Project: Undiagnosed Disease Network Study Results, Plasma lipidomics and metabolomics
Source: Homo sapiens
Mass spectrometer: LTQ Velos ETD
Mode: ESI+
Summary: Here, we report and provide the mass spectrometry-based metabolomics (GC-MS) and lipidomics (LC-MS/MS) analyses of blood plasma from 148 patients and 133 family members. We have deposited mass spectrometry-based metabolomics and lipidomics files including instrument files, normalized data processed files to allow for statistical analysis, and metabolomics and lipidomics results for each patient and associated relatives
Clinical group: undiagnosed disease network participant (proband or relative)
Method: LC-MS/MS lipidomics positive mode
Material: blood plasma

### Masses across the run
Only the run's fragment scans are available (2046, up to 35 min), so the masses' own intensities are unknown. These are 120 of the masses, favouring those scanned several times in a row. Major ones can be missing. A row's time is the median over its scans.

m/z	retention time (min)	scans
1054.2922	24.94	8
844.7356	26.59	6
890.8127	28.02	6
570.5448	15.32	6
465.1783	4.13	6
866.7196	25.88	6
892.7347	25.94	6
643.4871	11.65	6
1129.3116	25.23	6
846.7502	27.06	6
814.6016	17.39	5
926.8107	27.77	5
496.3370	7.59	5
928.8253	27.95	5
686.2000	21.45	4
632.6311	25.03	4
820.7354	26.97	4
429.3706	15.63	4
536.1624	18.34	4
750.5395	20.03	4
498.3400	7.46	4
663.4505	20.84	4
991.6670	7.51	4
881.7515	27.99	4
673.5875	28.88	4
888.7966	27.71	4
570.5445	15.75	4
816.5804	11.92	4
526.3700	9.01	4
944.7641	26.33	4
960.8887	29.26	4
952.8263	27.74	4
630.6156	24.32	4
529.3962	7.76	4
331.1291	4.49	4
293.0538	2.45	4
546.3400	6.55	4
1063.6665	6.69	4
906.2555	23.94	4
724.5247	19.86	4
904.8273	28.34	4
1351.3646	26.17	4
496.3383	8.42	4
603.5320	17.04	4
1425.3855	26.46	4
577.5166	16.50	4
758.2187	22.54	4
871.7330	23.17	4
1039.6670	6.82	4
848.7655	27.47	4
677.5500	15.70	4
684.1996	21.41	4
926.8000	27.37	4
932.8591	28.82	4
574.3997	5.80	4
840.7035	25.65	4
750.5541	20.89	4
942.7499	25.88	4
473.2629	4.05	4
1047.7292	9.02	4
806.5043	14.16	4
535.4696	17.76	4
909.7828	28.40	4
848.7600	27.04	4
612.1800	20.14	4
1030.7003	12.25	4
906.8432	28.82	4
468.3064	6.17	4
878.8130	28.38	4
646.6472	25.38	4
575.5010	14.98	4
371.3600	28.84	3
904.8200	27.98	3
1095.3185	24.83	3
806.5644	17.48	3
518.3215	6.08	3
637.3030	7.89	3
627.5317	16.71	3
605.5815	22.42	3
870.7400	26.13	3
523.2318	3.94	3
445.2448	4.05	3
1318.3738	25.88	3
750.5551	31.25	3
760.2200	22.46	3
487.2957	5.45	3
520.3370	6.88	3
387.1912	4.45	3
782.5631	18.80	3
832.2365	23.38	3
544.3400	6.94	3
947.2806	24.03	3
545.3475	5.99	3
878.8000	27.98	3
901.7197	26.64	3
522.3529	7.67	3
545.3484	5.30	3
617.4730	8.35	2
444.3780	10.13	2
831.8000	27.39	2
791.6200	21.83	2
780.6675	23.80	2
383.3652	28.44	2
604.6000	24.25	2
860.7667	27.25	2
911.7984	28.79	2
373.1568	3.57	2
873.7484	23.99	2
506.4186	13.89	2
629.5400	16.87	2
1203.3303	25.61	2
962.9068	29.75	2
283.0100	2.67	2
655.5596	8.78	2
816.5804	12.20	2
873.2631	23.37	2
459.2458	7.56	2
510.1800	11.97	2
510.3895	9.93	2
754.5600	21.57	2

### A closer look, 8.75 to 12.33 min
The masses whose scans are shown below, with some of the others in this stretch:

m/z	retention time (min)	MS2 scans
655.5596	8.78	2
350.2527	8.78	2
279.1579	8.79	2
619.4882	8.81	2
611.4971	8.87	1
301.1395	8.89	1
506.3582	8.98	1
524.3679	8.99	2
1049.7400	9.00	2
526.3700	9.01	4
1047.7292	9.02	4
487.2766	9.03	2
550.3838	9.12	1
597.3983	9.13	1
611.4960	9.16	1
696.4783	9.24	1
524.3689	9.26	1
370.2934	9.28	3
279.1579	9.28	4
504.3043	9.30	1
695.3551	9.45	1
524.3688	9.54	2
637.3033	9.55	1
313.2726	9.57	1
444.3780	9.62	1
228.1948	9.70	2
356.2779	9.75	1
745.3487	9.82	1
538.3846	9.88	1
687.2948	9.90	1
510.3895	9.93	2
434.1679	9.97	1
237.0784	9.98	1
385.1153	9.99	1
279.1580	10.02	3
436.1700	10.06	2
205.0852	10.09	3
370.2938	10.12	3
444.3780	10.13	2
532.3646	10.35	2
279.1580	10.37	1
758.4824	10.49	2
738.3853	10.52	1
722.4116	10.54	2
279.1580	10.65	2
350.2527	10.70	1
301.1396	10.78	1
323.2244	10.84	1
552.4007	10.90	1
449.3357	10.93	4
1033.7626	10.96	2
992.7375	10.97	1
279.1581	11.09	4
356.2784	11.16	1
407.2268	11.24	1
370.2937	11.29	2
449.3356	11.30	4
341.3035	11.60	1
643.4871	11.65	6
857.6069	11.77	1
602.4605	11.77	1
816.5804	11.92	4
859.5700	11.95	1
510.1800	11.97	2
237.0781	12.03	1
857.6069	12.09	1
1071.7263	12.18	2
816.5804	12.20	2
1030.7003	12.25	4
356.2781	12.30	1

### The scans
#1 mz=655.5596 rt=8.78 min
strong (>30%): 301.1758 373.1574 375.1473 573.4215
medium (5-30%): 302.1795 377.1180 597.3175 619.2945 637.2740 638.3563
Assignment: Tentative composition C38H75N2O6+. This scan alone may not settle the call.

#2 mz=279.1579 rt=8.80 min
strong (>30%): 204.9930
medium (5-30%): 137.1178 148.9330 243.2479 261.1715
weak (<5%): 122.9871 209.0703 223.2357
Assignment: Ion formula C16H23O4+; adduct and structure open. This scan alone may not settle the call. Much of the strong signal is not assigned to this ion.

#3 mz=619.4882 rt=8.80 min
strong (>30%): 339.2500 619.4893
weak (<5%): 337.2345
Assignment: Tentative composition C36H68NaO6+. This scan alone may not settle the call. Estimated probability 0.84.
Peak assignments:
  337.2345 C18H34NaO4+
  339.2500 C18H36NaO4+
  619.4893 precursor

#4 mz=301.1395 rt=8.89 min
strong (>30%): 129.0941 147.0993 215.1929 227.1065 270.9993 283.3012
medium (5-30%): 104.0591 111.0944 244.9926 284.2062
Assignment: Ion formula C16H22NaO4+; adduct and structure open. This scan alone may not settle the call.

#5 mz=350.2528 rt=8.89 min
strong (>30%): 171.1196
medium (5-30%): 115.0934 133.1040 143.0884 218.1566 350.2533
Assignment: Ranked ion formulas (unconfirmed): C18H40NOS2+ 0.15. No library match.

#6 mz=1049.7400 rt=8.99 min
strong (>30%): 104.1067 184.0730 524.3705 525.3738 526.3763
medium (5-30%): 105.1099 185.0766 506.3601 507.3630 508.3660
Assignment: Tentative composition C52H109N2O14P2+. What was isolated is the M+2 isotope of that ion.

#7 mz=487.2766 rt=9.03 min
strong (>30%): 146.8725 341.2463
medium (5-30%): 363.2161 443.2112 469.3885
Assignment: Tentative composition C23H45NaO7P+. This scan alone may not settle the call.

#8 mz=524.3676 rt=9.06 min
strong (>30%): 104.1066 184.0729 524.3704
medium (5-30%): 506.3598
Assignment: Lipid: LPC 18:0 (C26H54NO7P, [M+H]+).
Peak assignments:
  104.1066 C5H14NO+
  184.0729 C5H15NO4P+
  506.3598 C26H53NO6P+ (loss of H2O)
  524.3704 precursor

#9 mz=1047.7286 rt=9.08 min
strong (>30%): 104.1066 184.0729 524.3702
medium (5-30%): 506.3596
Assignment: Appears at about the same time as scan 8, and together they fit one molecule, C26H54NO7P, as [M+H]+ there and [2M+H]+ here. So this ion is probably C52H109N2O14P2+.
Peak assignments:
  104.1066 C5H14NO+
  184.0729 C5H15NO4P+

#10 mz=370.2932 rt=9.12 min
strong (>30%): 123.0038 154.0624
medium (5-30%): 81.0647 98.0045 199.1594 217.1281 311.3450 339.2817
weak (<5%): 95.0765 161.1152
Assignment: Tentative composition C21H40NO4+. This scan alone may not settle the call. Much of the strong signal is not assigned to this ion.

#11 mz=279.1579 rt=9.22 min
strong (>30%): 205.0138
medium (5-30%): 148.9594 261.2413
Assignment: Ion formula C16H23O4+; adduct and structure open. This scan alone may not settle the call. Much of the strong signal is not assigned to this ion.

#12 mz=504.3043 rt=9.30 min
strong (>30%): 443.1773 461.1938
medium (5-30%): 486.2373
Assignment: Ion formula C23H48NNaO7P+; adduct and structure open. This scan alone may not settle the call. Much of the strong signal is not assigned to this ion.

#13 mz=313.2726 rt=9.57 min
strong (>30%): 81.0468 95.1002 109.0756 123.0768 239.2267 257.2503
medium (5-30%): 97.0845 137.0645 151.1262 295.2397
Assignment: Ion formula C19H37O3+; adduct and structure open. This scan alone may not settle the call. Much of the strong signal is not assigned to this ion.

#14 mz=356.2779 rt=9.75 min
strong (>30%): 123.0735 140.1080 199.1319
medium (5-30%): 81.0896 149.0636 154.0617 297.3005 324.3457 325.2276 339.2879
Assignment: Tentative composition C20H38NO4+.

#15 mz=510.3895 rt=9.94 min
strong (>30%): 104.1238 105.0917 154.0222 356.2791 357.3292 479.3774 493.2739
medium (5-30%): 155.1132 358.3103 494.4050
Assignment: Ion formula C26H57NO6P+; adduct and structure open. This scan alone may not settle the call.

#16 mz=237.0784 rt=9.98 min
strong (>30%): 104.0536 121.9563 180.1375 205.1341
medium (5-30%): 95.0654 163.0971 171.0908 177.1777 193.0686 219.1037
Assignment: Low-mass fragments fit 171.0908 C11H11N2+. No confident formula. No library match.

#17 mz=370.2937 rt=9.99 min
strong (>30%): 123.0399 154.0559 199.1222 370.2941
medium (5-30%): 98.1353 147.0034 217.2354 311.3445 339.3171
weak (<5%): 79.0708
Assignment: Tentative composition C21H40NO4+.

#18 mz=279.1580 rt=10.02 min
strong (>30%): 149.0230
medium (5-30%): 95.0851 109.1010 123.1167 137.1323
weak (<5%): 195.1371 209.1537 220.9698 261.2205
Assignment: Likely formula C16H22O4 ([M+H]+, ion C16H23O4+). Estimated probability 0.95. Likely class: Benzene and substituted derivatives.
Peak assignments:
  95.0851 C7H11+
  109.1010 C8H13+
  123.1167 C9H15+
  137.1323 C10H17+
  149.0230 C8H5O3+
  195.1371 C12H19O2+ (loss of C4H4O2)
  209.1537 C13H21O2+ (loss of C3H2O2)

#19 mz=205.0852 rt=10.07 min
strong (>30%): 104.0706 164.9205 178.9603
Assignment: Reads as inorganic or metal-containing ion. This scan alone may not settle the call. Estimated probability 0.78.

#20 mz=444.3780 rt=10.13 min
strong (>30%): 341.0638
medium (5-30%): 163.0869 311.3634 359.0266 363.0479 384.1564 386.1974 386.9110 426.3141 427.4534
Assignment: Reads as siloxane background ion. This scan alone may not settle the call. Estimated probability 0.93.

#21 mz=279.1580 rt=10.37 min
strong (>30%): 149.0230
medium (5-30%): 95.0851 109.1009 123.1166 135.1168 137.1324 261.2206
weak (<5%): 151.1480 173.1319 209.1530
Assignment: Likely formula C16H22O4 ([M+H]+, ion C16H23O4+). Estimated probability 0.93. Likely class: Benzene and substituted derivatives.
Peak assignments:
  95.0851 C7H11+
  109.1009 C8H13+
  123.1166 C9H15+
  135.1168 C10H15+
  137.1324 C10H17+
  149.0230 C8H5O3+
  151.1480 C11H19+
  173.1319 C13H17+
  209.1530 C13H21O2+ (loss of C3H2O2)

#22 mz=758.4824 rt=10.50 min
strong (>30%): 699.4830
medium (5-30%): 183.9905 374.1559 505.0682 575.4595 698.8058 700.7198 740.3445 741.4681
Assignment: Tentative composition C44H64N5O6+. This ion alone may not settle the call. Estimated probability 0.64.
Peak assignments:
  699.4830 C43H63N4O4+ (loss of CHNO2)

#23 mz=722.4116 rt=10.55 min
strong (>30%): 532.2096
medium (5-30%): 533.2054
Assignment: Tentative composition C42H57N3NaO6+. This scan alone may not settle the call. Much of the strong signal is not assigned to this ion.

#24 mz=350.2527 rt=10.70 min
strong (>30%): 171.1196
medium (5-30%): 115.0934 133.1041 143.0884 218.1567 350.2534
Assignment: Ranked ion formulas (unconfirmed): C18H40NOS2+ 0.15. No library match.

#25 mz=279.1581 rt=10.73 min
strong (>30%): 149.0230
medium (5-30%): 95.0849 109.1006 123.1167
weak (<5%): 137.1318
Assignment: [M+H]+ of C16H22O4; a weak lead is Dibutyl phthalate, CCCCOC(=O)c1ccccc1C(=O)OCCCC or something close to it. Estimated probability 0.51. Likely class: Benzene and substituted derivatives.
Peak assignments:
  95.0849 C7H11+
  109.1006 C8H13+
  123.1167 C9H15+
  137.1318 C10H17+
  149.0230 C8H5O3+

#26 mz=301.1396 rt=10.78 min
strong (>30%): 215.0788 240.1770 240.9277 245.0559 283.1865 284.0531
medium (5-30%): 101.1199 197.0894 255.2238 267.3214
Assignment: Tentative composition C16H22NaO4+. This scan alone may not settle the call.

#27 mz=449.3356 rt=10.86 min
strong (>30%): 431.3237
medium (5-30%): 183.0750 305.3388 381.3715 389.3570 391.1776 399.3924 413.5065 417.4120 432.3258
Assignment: Tentative composition C26H45N2O4+.

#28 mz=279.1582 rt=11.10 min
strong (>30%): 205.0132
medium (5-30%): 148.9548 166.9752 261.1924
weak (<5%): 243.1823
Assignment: Ion formula C16H23O4+; adduct and structure open. This scan alone may not settle the call. Much of the strong signal is not assigned to this ion.

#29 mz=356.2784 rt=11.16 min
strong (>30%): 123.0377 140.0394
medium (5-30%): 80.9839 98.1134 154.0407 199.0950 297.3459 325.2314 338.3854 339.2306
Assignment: Tentative composition C20H38NO4+. This scan alone may not settle the call. Much of the strong signal is not assigned to this ion.

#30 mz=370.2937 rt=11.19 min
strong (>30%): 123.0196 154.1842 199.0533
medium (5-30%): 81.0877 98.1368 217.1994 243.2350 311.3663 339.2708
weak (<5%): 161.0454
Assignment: Tentative composition C21H40NO4+. Much of the strong signal is not assigned to this ion.

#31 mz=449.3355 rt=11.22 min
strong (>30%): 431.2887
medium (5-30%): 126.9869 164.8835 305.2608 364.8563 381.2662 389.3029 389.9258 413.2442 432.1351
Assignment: Tentative composition C26H45N2O4+. This scan alone may not settle the call. Much of the strong signal is not assigned to this ion.

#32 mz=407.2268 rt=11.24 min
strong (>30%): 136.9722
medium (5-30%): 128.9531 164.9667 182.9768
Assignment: Likely formula C20H38O4S2 ([M+H]+, ion C20H39O4S2+). Estimated probability 0.96.
Ranked candidates for C20H38O4S2 [M+H]+:
  CCCCC(CC)COC(=O)CSSCC(=O)OCC(CC)CCCC: 0.08
  CC(C)CCCCCOC(=O)CSSCC(=O)OCCCCCC(C)C: 0.05
  CCCCCCCCCCCCCCCCOC(=O)CSSCC(=O)O (in silico): 0.04
  CC(C)CCC(C)COC(=O)CSSCC(=O)OCC(C)CCC(C)C: 0.03
  CCCCC(CCC)OC(=O)CSSCC(=O)OC(CCC)CCCC: 0.03
  none of these: 0.77
Peak assignments:
  136.9722 C3H5O2S2+
  164.9667 C4H5O3S2+
  182.9768 C4H7O4S2+

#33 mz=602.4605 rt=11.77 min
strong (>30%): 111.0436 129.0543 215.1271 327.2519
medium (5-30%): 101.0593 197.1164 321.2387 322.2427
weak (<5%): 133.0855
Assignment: Likely formula C33H60O8 ([M+NH4]+, ion C33H64NO8+). Estimated probability 0.92.
Ranked candidates for C33H60O8 [M+NH4]+:
  CCCCC(CC)COC(=O)CCCCC(=O)OCC(C)(C)COC(=O)CCCCC(=O)OCC(CC)CCCC (in silico): 0.11
  none of these: 0.89
Peak assignments:
  101.0593 C5H9O2+
  111.0436 C6H7O2+
  129.0543 C6H9O3+
  197.1164 C11H17O3+
  215.1271 C11H19O4+
  327.2519 C19H35O4+

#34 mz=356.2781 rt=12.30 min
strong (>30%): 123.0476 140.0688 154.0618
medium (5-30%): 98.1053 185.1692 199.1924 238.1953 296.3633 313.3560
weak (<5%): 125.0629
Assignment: Tentative composition C20H38NO4+. Much of the strong signal is not assigned to this ion.

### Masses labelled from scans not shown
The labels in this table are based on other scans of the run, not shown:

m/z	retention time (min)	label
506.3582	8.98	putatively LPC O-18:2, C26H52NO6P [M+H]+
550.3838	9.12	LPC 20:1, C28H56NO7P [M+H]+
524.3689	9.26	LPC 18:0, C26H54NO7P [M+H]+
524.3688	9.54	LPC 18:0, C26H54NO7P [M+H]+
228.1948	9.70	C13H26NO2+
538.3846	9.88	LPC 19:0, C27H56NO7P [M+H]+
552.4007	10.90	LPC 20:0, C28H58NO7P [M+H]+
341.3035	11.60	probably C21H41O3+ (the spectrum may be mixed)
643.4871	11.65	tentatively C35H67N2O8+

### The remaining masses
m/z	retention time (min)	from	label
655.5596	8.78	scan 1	tentatively C38H75N2O6+
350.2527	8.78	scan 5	not assigned
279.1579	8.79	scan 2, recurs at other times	probably C16H23O4+ (the spectrum may be mixed) (perhaps background, or a peak's tail)
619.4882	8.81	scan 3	tentatively C36H68NaO6+
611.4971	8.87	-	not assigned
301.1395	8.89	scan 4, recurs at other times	probably C16H22NaO4+ (perhaps background, or a peak's tail)
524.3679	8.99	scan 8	LPC 18:0, C26H54NO7P [M+H]+
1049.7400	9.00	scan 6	perhaps an isotope peak of C52H109N2O14P2+
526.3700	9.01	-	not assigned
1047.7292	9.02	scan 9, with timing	probably [2M+H]+ of the molecule that gives 524.3679 (LPC 18:0)
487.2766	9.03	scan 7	tentatively C23H45NaO7P+
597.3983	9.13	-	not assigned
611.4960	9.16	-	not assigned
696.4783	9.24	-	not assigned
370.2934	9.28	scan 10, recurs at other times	tentatively C21H40NO4+ (the spectrum may be mixed) (perhaps background, or a peak's tail)
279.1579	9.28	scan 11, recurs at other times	probably C16H23O4+ (the spectrum may be mixed) (perhaps background, or a peak's tail)
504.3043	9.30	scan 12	probably C23H48NNaO7P+ (the spectrum may be mixed)
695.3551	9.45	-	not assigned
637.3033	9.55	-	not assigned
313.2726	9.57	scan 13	probably C19H37O3+ (the spectrum may be mixed)
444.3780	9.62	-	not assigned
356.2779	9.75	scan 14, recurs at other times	tentatively C20H38NO4+ (perhaps background, or a peak's tail)
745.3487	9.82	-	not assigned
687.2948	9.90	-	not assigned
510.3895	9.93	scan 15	probably C26H57NO6P+
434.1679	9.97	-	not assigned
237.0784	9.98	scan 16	not assigned
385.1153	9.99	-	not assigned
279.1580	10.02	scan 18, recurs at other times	probably C16H22O4 [M+H]+ (perhaps background, or a peak's tail)
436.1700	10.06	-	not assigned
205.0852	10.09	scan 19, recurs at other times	probably an inorganic or metal-containing ion (perhaps background, or a peak's tail)
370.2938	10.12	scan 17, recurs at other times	tentatively C21H40NO4+ (perhaps background, or a peak's tail)
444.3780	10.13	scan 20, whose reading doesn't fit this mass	not assigned
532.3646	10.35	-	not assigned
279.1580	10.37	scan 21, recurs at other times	probably C16H22O4 [M+H]+ (perhaps background, or a peak's tail)
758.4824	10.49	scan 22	tentatively C44H64N5O6+
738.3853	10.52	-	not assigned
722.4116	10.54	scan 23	tentatively C42H57N3NaO6+ (the spectrum may be mixed)
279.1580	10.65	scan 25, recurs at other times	tentatively Dibutyl phthalate or an isomer, C16H22O4 [M+H]+, usually a lab contaminant (perhaps background, or a peak's tail)
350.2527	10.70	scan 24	not assigned
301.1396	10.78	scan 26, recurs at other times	tentatively C16H22NaO4+ (perhaps background, or a peak's tail)
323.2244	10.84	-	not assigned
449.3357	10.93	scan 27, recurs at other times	tentatively C26H45N2O4+ (perhaps background, or a peak's tail)
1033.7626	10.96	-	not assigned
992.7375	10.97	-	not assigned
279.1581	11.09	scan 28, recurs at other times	probably C16H23O4+ (the spectrum may be mixed) (perhaps background, or a peak's tail)
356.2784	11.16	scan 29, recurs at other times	tentatively C20H38NO4+ (the spectrum may be mixed) (perhaps background, or a peak's tail)
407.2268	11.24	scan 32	probably C20H38O4S2 [M+H]+
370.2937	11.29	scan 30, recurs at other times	tentatively C21H40NO4+ (the spectrum may be mixed) (perhaps background, or a peak's tail)
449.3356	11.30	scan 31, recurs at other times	tentatively C26H45N2O4+ (the spectrum may be mixed) (perhaps background, or a peak's tail)
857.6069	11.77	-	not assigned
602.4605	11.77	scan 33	probably C33H60O8 [M+NH4]+
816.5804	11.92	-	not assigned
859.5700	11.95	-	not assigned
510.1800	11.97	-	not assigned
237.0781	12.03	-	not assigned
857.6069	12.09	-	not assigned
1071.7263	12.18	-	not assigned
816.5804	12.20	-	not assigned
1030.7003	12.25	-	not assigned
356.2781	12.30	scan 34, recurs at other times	tentatively C20H38NO4+ (the spectrum may be mixed) (perhaps background, or a peak's tail)

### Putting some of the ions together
- At 8.99 min, 2 masses probably come from one molecule, LPC 18:0 (C26H54NO7P): 524.3679 [M+H]+ and 1047.7292 [2M+H]+.